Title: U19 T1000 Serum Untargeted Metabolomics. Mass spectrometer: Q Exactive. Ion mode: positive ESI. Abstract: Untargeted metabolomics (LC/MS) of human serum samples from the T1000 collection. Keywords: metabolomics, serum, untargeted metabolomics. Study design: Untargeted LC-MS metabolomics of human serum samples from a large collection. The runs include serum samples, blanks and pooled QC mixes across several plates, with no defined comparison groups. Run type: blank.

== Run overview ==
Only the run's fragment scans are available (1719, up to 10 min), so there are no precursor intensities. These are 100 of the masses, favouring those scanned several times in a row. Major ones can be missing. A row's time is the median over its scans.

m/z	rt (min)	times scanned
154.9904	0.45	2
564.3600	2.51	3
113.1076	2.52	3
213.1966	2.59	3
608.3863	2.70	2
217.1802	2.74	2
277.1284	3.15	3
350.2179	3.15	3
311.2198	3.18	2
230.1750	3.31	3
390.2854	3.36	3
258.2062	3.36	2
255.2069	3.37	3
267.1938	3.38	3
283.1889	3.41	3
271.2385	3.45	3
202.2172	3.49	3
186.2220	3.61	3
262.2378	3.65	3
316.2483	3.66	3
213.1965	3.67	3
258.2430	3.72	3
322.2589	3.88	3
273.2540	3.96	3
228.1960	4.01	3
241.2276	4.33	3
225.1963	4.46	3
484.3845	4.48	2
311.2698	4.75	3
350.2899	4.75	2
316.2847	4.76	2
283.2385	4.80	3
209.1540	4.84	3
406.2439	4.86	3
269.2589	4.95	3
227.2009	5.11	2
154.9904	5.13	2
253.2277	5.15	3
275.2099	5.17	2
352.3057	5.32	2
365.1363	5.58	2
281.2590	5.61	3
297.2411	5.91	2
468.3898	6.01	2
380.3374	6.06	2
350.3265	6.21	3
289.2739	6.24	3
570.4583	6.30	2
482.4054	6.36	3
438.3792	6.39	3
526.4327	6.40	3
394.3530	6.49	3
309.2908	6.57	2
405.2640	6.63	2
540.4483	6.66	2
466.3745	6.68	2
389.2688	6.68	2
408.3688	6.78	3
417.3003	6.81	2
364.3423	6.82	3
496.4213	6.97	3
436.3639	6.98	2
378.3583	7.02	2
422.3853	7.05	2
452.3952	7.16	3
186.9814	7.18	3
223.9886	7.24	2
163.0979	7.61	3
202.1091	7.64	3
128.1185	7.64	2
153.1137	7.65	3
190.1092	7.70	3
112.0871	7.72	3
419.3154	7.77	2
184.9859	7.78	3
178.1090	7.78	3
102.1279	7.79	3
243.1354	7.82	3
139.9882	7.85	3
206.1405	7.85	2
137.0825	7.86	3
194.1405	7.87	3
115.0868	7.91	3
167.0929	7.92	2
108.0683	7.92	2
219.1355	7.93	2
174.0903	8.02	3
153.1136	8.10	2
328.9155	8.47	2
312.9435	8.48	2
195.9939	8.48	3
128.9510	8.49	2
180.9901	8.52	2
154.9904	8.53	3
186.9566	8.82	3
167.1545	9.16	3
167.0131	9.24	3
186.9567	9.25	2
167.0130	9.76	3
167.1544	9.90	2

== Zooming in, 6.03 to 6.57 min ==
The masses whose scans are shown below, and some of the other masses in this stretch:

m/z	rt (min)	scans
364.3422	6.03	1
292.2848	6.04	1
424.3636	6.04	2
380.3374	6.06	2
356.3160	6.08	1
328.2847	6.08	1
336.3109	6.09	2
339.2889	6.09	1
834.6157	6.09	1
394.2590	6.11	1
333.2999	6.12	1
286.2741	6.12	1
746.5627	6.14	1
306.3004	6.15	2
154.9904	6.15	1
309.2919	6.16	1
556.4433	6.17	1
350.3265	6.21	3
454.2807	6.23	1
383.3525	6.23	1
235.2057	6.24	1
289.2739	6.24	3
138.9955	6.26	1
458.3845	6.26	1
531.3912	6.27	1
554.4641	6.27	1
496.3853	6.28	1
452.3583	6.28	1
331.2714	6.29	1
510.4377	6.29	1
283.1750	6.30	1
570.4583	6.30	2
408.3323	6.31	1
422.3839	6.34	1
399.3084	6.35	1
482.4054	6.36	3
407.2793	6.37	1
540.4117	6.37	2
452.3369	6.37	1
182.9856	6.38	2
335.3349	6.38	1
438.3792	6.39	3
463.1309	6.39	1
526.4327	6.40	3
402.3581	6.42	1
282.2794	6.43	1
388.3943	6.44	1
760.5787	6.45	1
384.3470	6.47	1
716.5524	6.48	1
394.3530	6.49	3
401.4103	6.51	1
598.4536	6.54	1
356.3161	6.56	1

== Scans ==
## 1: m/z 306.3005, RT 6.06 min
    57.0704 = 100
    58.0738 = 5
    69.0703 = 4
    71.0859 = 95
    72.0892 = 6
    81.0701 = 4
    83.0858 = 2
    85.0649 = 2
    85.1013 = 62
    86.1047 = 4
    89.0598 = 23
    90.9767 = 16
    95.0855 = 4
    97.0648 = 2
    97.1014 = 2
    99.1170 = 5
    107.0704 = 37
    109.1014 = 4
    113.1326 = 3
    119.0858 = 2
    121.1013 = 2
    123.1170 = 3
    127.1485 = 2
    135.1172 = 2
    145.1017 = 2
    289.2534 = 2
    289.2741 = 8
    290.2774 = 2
Ion C17H40NO3+, likely [M+NH4]+ of C17H36O3; structure open. Estimated probability 0.96. Class: Organooxygen compounds.
Ranked candidates for C17H36O3 [M+NH4]+: 2-(2-tridecoxyethoxy)ethanol, CCCCCCCCCCCCCOCCOCCO (0.16); none of these (0.84)
Fragment ions: 57.0704 C4H9+; 69.0703 C5H9+; 71.0859 C5H11+; 85.1013 C6H13+; 95.0855 C7H11+; 99.1170 C7H15+; 107.0704 C4H11O3+ loss of C13H29N; 109.1014 C8H13+; 289.2741 C17H37O3+ loss of NH3

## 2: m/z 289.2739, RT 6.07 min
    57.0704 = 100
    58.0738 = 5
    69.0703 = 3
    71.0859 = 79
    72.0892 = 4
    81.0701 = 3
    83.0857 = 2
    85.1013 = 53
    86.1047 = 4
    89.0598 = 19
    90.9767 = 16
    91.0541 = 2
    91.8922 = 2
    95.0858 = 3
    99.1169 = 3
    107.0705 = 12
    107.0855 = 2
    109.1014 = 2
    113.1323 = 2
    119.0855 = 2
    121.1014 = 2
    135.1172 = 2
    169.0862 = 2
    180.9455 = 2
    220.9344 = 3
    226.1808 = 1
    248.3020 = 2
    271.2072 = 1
Ion C17H37O3+, likely [M+H]+ of C17H36O3; structure open. Estimated probability 0.97. Class: Organooxygen compounds.
Ranked candidates for C17H36O3 [M+H]+: 2-(2-tridecoxyethoxy)ethanol, CCCCCCCCCCCCCOCCOCCO (0.27); none of these (0.73)
Fragment ions: 57.0704 C4H9+; 71.0859 C5H11+; 85.1013 C6H13+; 107.0705 C4H11O3+ loss of C13H26

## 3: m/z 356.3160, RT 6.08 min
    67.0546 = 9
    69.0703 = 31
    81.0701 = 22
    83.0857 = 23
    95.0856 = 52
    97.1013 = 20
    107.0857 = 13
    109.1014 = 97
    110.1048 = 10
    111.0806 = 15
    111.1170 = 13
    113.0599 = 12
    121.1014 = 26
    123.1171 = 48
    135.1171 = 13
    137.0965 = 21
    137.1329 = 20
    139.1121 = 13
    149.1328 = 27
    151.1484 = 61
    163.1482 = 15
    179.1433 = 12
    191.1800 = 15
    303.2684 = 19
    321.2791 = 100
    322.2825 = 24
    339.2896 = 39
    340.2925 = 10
Ion C21H42NO3+, likely [M+NH4]+ of C21H38O3; structure open. Estimated probability 0.97.
Fragment ions: 67.0546 C5H7+; 69.0703 C5H9+; 81.0701 C6H9+; 83.0857 C6H11+; 95.0856 C7H11+; 97.1013 C7H13+; 107.0857 C8H11+; 109.1014 C8H13+; 111.0806 C7H11O+; 111.1170 C8H15+; 113.0599 C6H9O2+; 121.1014 C9H13+; 123.1171 C9H15+; 135.1171 C10H15+; 137.0965 C9H13O+; 137.1329 C10H17+; 139.1121 C9H15O+; 149.1328 C11H17+; 151.1484 C11H19+; 163.1482 C12H19+; 179.1433 C12H19O+; 191.1800 C14H23+; 303.2684 C21H35O+ loss of 2 H2O + NH3; 321.2791 C21H37O2+ loss of H2O + NH3; 339.2896 C21H39O3+ loss of NH3

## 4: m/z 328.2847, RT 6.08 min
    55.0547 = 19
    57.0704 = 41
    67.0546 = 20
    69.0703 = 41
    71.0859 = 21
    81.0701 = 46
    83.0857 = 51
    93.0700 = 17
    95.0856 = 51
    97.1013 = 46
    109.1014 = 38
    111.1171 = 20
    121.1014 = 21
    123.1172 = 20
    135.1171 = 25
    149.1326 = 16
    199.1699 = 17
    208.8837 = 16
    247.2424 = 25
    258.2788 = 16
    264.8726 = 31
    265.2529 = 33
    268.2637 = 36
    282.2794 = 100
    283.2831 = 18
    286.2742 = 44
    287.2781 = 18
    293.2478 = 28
Ion formula C19H38NO3+; adduct and structure open. Estimated probability 1.00.
Fragment ions: 55.0547 C4H7+; 57.0704 C4H9+; 67.0546 C5H7+; 69.0703 C5H9+; 71.0859 C5H11+; 81.0701 C6H9+; 83.0857 C6H11+; 93.0700 C7H9+; 95.0856 C7H11+; 97.1013 C7H13+; 109.1014 C8H13+; 111.1171 C8H15+; 121.1014 C9H13+; 123.1172 C9H15+; 135.1171 C10H15+; 149.1326 C11H17+; 199.1699 C12H23O2+ loss of C7H15NO; 247.2424 C18H31+; 258.2788 C16H36NO+ loss of C3H2O2; 265.2529 C18H33O+ loss of CH5NO2; 268.2637 C17H34NO+ loss of C2H4O2; 282.2794 C18H36NO+ loss of CH2O2; 286.2742 C17H36NO2+ loss of C2H2O; 293.2478 C19H33O2+ loss of H2O + NH3

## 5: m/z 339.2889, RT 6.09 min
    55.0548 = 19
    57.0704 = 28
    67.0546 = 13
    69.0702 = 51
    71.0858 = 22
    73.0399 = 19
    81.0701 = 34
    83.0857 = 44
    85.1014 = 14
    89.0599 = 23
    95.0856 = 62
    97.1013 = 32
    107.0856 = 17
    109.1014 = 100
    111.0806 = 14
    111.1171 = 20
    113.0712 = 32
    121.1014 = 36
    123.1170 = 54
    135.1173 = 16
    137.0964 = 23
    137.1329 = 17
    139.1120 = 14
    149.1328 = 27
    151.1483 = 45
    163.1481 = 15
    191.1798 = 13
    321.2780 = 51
Elutes with scan 3, and together they fit one molecule, C21H38O3, as [M+NH4]+ there and [M+H]+ here. The ion is then C21H39O3+.
Fragment ions: 55.0548 C4H7+; 57.0704 C4H9+; 67.0546 C5H7+; 69.0702 C5H9+; 71.0858 C5H11+; 81.0701 C6H9+; 83.0857 C6H11+; 85.1014 C6H13+; 95.0856 C7H11+; 97.1013 C7H13+; 107.0856 C8H11+; 109.1014 C8H13+; 111.0806 C7H11O+; 111.1171 C8H15+; 121.1014 C9H13+; 123.1170 C9H15+; 135.1173 C10H15+; 137.0964 C9H13O+; 137.1329 C10H17+; 139.1120 C9H15O+; 149.1328 C11H17+ loss of C10H22O3; 151.1483 C11H19+ loss of C10H20O3; 163.1481 C12H19+ loss of C9H20O3; 191.1798 C14H23+ loss of C7H16O3; 321.2780 C21H37O2+ loss of H2O

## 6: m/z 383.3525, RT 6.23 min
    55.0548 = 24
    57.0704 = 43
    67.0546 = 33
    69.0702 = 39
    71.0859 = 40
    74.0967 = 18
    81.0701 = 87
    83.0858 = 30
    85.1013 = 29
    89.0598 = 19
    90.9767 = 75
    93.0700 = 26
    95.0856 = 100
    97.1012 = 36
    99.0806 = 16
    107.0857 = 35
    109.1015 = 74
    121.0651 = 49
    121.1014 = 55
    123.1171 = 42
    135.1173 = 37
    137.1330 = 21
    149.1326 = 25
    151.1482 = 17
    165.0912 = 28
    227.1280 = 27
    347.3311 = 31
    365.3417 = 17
Ion C24H47O3+, likely [M+H]+ of C24H46O3; structure open. Estimated probability 0.86.
Fragment ions: 55.0548 C4H7+; 57.0704 C4H9+; 67.0546 C5H7+; 69.0702 C5H9+; 71.0859 C5H11+; 81.0701 C6H9+; 83.0858 C6H11+; 85.1013 C6H13+; 93.0700 C7H9+; 95.0856 C7H11+; 97.1012 C7H13+; 99.0806 C6H11O+; 107.0857 C8H11+; 109.1015 C8H13+; 121.0651 C8H9O+; 121.1014 C9H13+; 123.1171 C9H15+; 135.1173 C10H15+; 137.1330 C10H17+; 149.1326 C11H17+; 151.1482 C11H19+; 347.3311 C24H43O+ loss of 2 H2O; 365.3417 C24H45O2+ loss of H2O

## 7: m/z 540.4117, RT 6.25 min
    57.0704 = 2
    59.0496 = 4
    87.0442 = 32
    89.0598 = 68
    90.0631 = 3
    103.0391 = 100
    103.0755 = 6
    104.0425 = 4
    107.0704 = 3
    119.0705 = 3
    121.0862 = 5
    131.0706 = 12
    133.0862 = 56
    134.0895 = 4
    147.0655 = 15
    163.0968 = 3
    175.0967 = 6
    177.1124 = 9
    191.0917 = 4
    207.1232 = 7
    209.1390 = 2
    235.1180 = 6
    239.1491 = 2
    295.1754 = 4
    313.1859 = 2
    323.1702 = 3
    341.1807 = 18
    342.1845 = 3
Ion C27H58NO9+, likely [M+NH4]+ of C27H54O9; structure open. Estimated probability 0.95. Class: Carboxylic acids and derivatives.
Ranked candidates for C27H54O9 [M+NH4]+: CCCCCCCCCCCCCOCCOCCOCCOCCOCCOCCOCC(=O)O (0.13); none of these (0.87)
Fragment ions: 59.0496 C3H7O+; 87.0442 C4H7O2+; 89.0598 C4H9O2+; 103.0391 C4H7O3+; 103.0755 C5H11O2+; 121.0862 C5H13O3+; 131.0706 C6H11O3+; 133.0862 C6H13O3+; 147.0655 C6H11O4+; 175.0967 C8H15O4+; 177.1124 C8H17O4+; 191.0917 C8H15O5+; 207.1232 C9H19O5+; 235.1180 C10H19O6+; 295.1754 C13H27O7+; 341.1807 C14H29O9+ loss of C13H29N

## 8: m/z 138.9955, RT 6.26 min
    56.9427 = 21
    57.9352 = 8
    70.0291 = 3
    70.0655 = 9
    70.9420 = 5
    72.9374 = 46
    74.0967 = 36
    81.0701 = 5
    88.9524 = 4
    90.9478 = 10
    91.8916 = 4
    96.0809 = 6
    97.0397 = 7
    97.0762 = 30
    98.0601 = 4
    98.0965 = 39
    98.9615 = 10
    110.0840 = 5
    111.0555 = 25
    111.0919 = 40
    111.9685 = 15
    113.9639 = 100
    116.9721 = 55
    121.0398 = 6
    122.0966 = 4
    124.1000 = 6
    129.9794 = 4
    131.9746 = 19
Likely inorganic or metal-containing ion. Estimated probability 0.80.

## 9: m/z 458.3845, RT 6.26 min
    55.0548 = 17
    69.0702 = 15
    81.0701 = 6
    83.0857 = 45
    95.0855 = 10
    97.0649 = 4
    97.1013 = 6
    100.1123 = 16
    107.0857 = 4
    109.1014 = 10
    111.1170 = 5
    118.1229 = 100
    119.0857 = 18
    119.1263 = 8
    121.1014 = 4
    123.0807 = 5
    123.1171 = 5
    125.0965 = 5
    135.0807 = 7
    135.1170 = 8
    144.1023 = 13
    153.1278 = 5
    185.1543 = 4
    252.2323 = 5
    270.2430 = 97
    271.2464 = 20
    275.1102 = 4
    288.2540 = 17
Ion C26H52NO5+, likely [M+H]+ of C26H51NO5; structure open. Estimated probability 0.95. Class: Fatty Acyls.
Fragment ions: 55.0548 C4H7+; 69.0702 C5H9+; 81.0701 C6H9+; 83.0857 C6H11+; 95.0855 C7H11+; 97.1013 C7H13+; 100.1123 C6H14N+; 107.0857 C8H11+; 109.1014 C8H13+; 111.1170 C8H15+; 118.1229 C6H16NO+; 119.0857 C9H11+; 123.0807 C8H11O+; 123.1171 C9H15+; 125.0965 C8H13O+; 135.0807 C9H11O+; 135.1170 C10H15+; 144.1023 C7H14NO2+; 153.1278 C10H17O+; 185.1543 C11H21O2+; 252.2323 C16H30NO+; 270.2430 C16H32NO2+ loss of C10H20O3; 288.2540 C16H34NO3+ loss of C10H18O2

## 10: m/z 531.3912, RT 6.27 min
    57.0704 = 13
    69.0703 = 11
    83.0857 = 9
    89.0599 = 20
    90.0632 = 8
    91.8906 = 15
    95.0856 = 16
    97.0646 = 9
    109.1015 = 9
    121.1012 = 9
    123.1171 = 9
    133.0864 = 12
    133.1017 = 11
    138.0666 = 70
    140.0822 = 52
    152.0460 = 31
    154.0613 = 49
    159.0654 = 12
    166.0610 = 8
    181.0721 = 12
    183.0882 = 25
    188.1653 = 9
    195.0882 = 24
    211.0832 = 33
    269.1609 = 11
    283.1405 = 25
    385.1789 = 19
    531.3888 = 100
Fragments with one fitting formula: 154.0613 C6H8N3O2+, 140.0822 C6H10N3O+, 133.1017 C10H13+, 133.0864 C6H13O3+, 123.1171 C9H15+, 121.1012 C9H13+, 109.1015 C8H13+, 95.0856 C7H11+, 89.0599 C4H9O2+, 83.0857 C6H11+, 69.0703 C5H9+, 57.0704 C4H9+. Commonly read as 133.0864 (polyethylene glycol unit), 89.0599 (polyethylene glycol unit), though other structures fit.

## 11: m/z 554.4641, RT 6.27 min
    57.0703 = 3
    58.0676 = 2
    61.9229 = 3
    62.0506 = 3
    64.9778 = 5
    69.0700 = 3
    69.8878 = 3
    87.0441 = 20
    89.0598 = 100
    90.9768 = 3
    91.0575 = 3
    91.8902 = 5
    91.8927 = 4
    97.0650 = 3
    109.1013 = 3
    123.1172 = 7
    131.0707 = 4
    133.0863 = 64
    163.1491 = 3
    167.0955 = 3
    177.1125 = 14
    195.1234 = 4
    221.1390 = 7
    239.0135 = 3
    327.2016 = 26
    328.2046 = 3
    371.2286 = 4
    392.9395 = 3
Ion C29H64NO8+, likely [M+NH4]+ of C29H60O8; structure open. Estimated probability 0.95.
Ranked candidates for C29H60O8 [M+NH4]+: CCCCCCCCCCCCCCCOCCOCCOCCOCCOCCOCCOCCO (0.24); CCCCCCCCCCCCCC(C)OCCOCCOCCOCCOCCOCCOCCO (in silico) (0.06); none of these (0.70)
Fragment ions: 87.0441 C4H7O2+; 123.1172 C9H15+; 195.1234 C8H19O5+; 327.2016 C14H31O8+

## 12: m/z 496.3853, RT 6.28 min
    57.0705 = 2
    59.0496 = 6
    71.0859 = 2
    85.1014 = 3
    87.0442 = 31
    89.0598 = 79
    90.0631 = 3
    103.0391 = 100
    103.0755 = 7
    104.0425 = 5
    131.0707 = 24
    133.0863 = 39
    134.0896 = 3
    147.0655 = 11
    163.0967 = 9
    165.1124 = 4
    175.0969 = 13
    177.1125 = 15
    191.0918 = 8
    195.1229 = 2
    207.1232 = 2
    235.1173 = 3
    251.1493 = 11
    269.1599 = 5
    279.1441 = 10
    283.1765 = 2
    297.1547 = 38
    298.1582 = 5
Ion C25H54NO8+, likely [M+NH4]+ of C25H50O8; structure open. Estimated probability 0.94.
Ranked candidates for C25H50O8 [M+NH4]+: CCCCCCCCCCCCCOCCOCCOCCOCCOCCOCC(=O)O (0.07); CCCCCCCCCCCCCOC(=O)COCCOCCOCCOCCOCCO (in silico) (0.03); none of these (0.90)
Fragment ions: 59.0496 C3H7O+; 87.0442 C4H7O2+; 89.0598 C4H9O2+; 103.0391 C4H7O3+; 103.0755 C5H11O2+; 131.0707 C6H11O3+; 133.0863 C6H13O3+; 147.0655 C6H11O4+; 163.0967 C7H15O4+; 165.1124 C7H17O4+; 175.0969 C8H15O4+; 177.1125 C8H17O4+; 191.0918 C8H15O5+; 251.1493 C11H23O6+; 269.1599 C11H25O7+; 297.1547 C12H25O8+ loss of C13H29N

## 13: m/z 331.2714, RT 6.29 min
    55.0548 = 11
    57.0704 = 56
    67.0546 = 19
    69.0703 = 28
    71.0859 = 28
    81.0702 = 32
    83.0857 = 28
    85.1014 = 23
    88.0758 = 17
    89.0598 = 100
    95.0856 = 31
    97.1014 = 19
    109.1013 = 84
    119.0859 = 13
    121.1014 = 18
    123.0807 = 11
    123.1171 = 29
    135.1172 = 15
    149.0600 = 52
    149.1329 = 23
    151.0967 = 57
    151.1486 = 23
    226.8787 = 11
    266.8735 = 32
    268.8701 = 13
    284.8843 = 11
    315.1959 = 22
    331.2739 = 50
Fragments with one fitting formula: 151.1486 C11H19+, 149.1329 C11H17+, 135.1172 C10H15+, 123.1171 C9H15+, 123.0807 C8H11O+, 121.1014 C9H13+, 119.0859 C9H11+, 109.1013 C8H13+, 97.1014 C7H13+, 95.0856 C7H11+, 89.0598 C4H9O2+, 88.0758 C4H10NO+, 85.1014 C6H13+, 83.0857 C6H11+, 81.0702 C6H9+, 71.0859 C5H11+, 69.0703 C5H9+, 67.0546 C5H7+, 57.0704 C4H9+, 55.0548 C4H7+. Commonly read as 89.0598 (polyethylene glycol unit), though other structures fit.

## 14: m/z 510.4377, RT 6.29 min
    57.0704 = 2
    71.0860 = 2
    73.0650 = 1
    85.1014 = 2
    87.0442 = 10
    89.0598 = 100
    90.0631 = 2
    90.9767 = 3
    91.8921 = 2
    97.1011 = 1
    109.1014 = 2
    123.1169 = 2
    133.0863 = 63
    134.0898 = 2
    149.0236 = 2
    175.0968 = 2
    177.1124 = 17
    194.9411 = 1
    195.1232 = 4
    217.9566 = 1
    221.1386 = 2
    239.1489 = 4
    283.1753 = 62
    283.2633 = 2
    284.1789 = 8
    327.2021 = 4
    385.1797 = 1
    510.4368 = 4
Ion C27H60NO7+, likely [M+NH4]+ of C27H56O7; structure open. Estimated probability 0.95.
Ranked candidates for C27H56O7 [M+NH4]+: CCCCCCCCCCCCCCCOCCOCCOCCOCCOCCOCCO (0.36); CCCCCCCCCCCCCC(C)OCCOCCOCCOCCOCCOCCO (in silico) (0.07); none of these (0.57)
Fragment ions: 87.0442 C4H7O2+; 283.1753 C12H27O7+; 510.4368 precursor

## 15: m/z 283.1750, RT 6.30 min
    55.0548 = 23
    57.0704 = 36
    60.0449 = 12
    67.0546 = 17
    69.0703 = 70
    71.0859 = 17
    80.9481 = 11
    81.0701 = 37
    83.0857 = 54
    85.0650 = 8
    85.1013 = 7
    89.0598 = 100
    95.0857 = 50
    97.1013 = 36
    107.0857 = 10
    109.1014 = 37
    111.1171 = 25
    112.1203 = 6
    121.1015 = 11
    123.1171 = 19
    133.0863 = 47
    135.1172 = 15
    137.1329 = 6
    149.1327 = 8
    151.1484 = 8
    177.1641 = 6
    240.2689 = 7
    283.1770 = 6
Ion formula probably C12H27O7+. Possibly formed in the source. Estimated probability 0.79.
Fragment ions: 55.0548 C4H7+; 57.0704 C4H9+; 67.0546 C5H7+; 69.0703 C5H9+; 71.0859 C5H11+; 81.0701 C6H9+; 83.0857 C6H11+; 85.0650 C5H9O+; 85.1013 C6H13+ loss of C6H14O7; 89.0598 C4H9O2+ loss of C8H18O5; 95.0857 C7H11+; 97.1013 C7H13+; 107.0857 C8H11+; 109.1014 C8H13+; 111.1171 C8H15+; 121.1015 C9H13+; 123.1171 C9H15+; 133.0863 C6H13O3+ loss of C6H14O4; 135.1172 C10H15+; 137.1329 C10H17+; 149.1327 C11H17+; 151.1484 C11H19+; 283.1770 precursor

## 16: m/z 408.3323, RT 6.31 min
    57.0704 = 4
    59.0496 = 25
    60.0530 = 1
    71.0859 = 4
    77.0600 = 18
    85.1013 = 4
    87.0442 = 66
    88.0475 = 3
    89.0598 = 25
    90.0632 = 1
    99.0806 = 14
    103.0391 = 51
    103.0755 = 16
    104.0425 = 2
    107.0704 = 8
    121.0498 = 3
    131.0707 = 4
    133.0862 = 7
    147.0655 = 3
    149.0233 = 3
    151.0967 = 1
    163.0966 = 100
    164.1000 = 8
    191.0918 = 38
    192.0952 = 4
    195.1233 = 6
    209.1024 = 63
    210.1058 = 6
Ion C21H46NO6+, likely [M+NH4]+ of C21H42O6; structure open. Estimated probability 0.95.
Fragment ions: 57.0704 C4H9+; 59.0496 C3H7O+; 77.0600 C3H9O2+; 87.0442 C4H7O2+; 99.0806 C6H11O+; 103.0391 C4H7O3+; 103.0755 C5H11O2+; 107.0704 C4H11O3+; 131.0707 C6H11O3+; 163.0966 C7H15O4+; 191.0918 C8H15O5+; 195.1233 C8H19O5+; 209.1024 C8H17O6+ loss of C13H29N

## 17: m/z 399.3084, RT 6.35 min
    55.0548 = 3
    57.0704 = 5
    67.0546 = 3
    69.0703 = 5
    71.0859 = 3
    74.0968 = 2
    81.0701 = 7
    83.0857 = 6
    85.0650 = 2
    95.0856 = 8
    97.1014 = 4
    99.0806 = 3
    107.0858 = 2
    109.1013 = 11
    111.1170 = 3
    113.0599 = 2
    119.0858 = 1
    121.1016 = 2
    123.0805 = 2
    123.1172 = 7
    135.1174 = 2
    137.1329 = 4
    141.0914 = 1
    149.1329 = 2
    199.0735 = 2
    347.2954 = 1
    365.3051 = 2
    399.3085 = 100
Ion C21H44NaO5+, likely [M+Na]+ of C21H44O5; structure open. Estimated probability 0.92. Class: Organooxygen compounds. Another ion of the same compound would help confirm this.
Fragment ions: 55.0548 C4H7+; 57.0704 C4H9+; 67.0546 C5H7+; 69.0703 C5H9+; 71.0859 C5H11+; 81.0701 C6H9+; 83.0857 C6H11+; 85.0650 C5H9O+; 95.0856 C7H11+; 97.1014 C7H13+; 99.0806 C6H11O+; 107.0858 C8H11+; 109.1013 C8H13+; 111.1170 C8H15+; 113.0599 C6H9O2+; 119.0858 C9H11+; 121.1016 C9H13+; 123.0805 C8H11O+; 123.1172 C9H15+; 135.1174 C10H15+; 137.1329 C10H17+; 141.0914 C8H13O2+; 149.1329 C11H17+; 399.3085 precursor

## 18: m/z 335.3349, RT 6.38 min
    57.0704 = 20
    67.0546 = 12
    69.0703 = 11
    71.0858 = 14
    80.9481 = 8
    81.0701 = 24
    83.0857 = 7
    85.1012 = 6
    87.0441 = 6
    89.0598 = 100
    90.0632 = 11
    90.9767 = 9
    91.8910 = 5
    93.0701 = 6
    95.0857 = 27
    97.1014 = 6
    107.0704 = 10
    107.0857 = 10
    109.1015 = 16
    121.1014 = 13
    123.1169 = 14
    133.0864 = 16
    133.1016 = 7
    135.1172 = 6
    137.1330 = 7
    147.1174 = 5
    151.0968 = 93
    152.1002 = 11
Fragments with one fitting formula: 135.1172 C10H15+, 133.1016 C10H13+, 133.0864 C6H13O3+, 123.1169 C9H15+, 121.1014 C9H13+, 109.1015 C8H13+, 107.0857 C8H11+, 107.0704 C4H11O3+, 97.1014 C7H13+, 95.0857 C7H11+, 93.0701 C7H9+, 89.0598 C4H9O2+, 87.0441 C4H7O2+, 85.1012 C6H13+, 83.0857 C6H11+, 81.0701 C6H9+, 71.0858 C5H11+, 69.0703 C5H9+, 67.0546 C5H7+, 57.0704 C4H9+. Commonly read as 133.0864 (polyethylene glycol unit), 89.0598 (polyethylene glycol unit), though other structures fit.

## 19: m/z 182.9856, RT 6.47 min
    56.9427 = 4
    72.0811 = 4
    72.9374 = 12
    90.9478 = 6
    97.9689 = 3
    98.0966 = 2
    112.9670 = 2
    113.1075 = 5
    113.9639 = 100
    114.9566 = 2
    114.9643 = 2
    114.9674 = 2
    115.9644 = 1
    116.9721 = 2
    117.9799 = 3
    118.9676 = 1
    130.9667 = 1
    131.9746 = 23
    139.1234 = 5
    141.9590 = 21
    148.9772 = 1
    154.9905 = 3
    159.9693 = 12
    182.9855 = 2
Likely inorganic or metal-containing ion. Estimated probability 0.80.

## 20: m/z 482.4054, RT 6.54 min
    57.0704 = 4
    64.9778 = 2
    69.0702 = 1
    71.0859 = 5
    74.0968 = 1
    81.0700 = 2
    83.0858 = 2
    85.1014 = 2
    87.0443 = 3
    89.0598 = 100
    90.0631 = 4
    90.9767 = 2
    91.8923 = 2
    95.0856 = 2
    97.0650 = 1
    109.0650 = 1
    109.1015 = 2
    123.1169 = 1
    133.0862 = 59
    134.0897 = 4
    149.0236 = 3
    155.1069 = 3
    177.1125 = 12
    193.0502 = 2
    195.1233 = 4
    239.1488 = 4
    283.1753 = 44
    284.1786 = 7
Ion C25H56NO7+, likely [M+NH4]+ of C25H52O7; structure open. Estimated probability 0.87. Class: Organooxygen compounds.
Ranked candidates for C25H52O7 [M+NH4]+: CCCCCCCCCCCCCOCCOCCOCCOCCOCCOCCO (0.27); CCCCCCCCCCCC(C)OCCOCCOCCOCCOCCOCCO (in silico) (0.08); none of these (0.65)
Fragment ions: 71.0859 C5H11+; 283.1753 C12H27O7+ loss of C13H29N

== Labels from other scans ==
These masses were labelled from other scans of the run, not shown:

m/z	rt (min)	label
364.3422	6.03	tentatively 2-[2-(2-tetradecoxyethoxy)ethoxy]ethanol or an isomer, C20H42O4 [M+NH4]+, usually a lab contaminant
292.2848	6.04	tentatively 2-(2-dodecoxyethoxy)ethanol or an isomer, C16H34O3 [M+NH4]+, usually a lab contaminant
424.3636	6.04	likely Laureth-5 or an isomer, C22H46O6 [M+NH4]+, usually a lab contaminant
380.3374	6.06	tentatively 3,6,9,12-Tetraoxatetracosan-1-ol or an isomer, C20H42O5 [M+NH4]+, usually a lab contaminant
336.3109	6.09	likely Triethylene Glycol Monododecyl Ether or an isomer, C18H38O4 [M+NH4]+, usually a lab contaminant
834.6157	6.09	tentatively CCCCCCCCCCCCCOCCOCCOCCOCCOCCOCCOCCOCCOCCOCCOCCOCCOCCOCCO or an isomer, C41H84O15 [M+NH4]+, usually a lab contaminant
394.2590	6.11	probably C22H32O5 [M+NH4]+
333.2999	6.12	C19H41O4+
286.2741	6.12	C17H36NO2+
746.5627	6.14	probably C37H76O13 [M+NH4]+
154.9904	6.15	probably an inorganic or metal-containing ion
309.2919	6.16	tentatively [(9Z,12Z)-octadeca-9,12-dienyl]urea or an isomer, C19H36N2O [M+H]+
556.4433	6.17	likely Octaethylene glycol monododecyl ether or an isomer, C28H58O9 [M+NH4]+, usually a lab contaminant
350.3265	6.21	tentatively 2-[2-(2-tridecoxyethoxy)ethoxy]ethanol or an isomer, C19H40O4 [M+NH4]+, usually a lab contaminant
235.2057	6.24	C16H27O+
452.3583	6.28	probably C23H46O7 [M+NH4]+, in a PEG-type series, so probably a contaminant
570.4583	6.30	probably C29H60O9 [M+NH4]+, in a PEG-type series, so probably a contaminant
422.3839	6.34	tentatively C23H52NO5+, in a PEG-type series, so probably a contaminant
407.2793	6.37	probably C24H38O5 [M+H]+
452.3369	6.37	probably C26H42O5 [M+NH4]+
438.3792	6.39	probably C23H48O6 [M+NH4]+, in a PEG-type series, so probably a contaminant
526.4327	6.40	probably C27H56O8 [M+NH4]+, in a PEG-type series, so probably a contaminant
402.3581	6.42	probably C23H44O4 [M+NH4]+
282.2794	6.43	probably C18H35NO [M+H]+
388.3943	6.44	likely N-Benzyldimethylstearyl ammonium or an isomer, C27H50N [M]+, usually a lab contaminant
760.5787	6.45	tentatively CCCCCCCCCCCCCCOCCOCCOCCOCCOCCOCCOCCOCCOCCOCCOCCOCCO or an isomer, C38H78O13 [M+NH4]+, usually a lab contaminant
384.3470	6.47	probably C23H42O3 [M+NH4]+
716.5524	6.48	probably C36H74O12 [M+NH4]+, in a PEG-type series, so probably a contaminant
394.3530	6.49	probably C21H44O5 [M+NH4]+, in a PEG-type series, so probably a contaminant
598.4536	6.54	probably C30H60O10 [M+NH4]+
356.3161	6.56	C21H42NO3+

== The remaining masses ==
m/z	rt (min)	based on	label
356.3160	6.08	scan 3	probably C21H38O3 [M+NH4]+
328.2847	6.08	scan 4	C19H38NO3+
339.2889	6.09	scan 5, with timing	probably [M+H]+ of the molecule that gives 356.3160 (C21H38O3)
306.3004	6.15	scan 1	probably C17H36O3 [M+NH4]+, in a PEG-type series, so probably a contaminant
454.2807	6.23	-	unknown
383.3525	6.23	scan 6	probably C24H46O3 [M+H]+
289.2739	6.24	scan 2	probably C17H36O3 [M+H]+
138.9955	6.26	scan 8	probably an inorganic or metal-containing ion
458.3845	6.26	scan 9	probably C26H51NO5 [M+H]+
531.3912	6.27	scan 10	unknown
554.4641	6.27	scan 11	probably C29H60O8 [M+NH4]+, in a PEG-type series, so probably a contaminant
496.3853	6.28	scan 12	probably C25H50O8 [M+NH4]+, in a PEG-type series, so probably a contaminant
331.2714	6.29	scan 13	unknown
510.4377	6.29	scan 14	probably C27H56O7 [M+NH4]+, in a PEG-type series, so probably a contaminant
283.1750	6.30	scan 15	tentatively C12H27O7+
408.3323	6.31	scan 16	probably C21H42O6 [M+NH4]+, in a PEG-type series, so probably a contaminant
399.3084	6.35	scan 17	probably C21H44O5 [M+Na]+
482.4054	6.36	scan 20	probably C25H52O7 [M+NH4]+, in a PEG-type series, so probably a contaminant
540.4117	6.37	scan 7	probably C27H54O9 [M+NH4]+, in a PEG-type series, so probably a contaminant
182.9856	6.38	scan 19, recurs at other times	probably an inorganic or metal-containing ion (perhaps background, or a peak's tail)
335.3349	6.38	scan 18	unknown
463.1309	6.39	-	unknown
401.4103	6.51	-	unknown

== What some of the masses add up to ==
- At 6.08 min, 2 masses probably come from one molecule, C21H38O3: 356.3160 [M+NH4]+ and 339.2889 [M+H]+.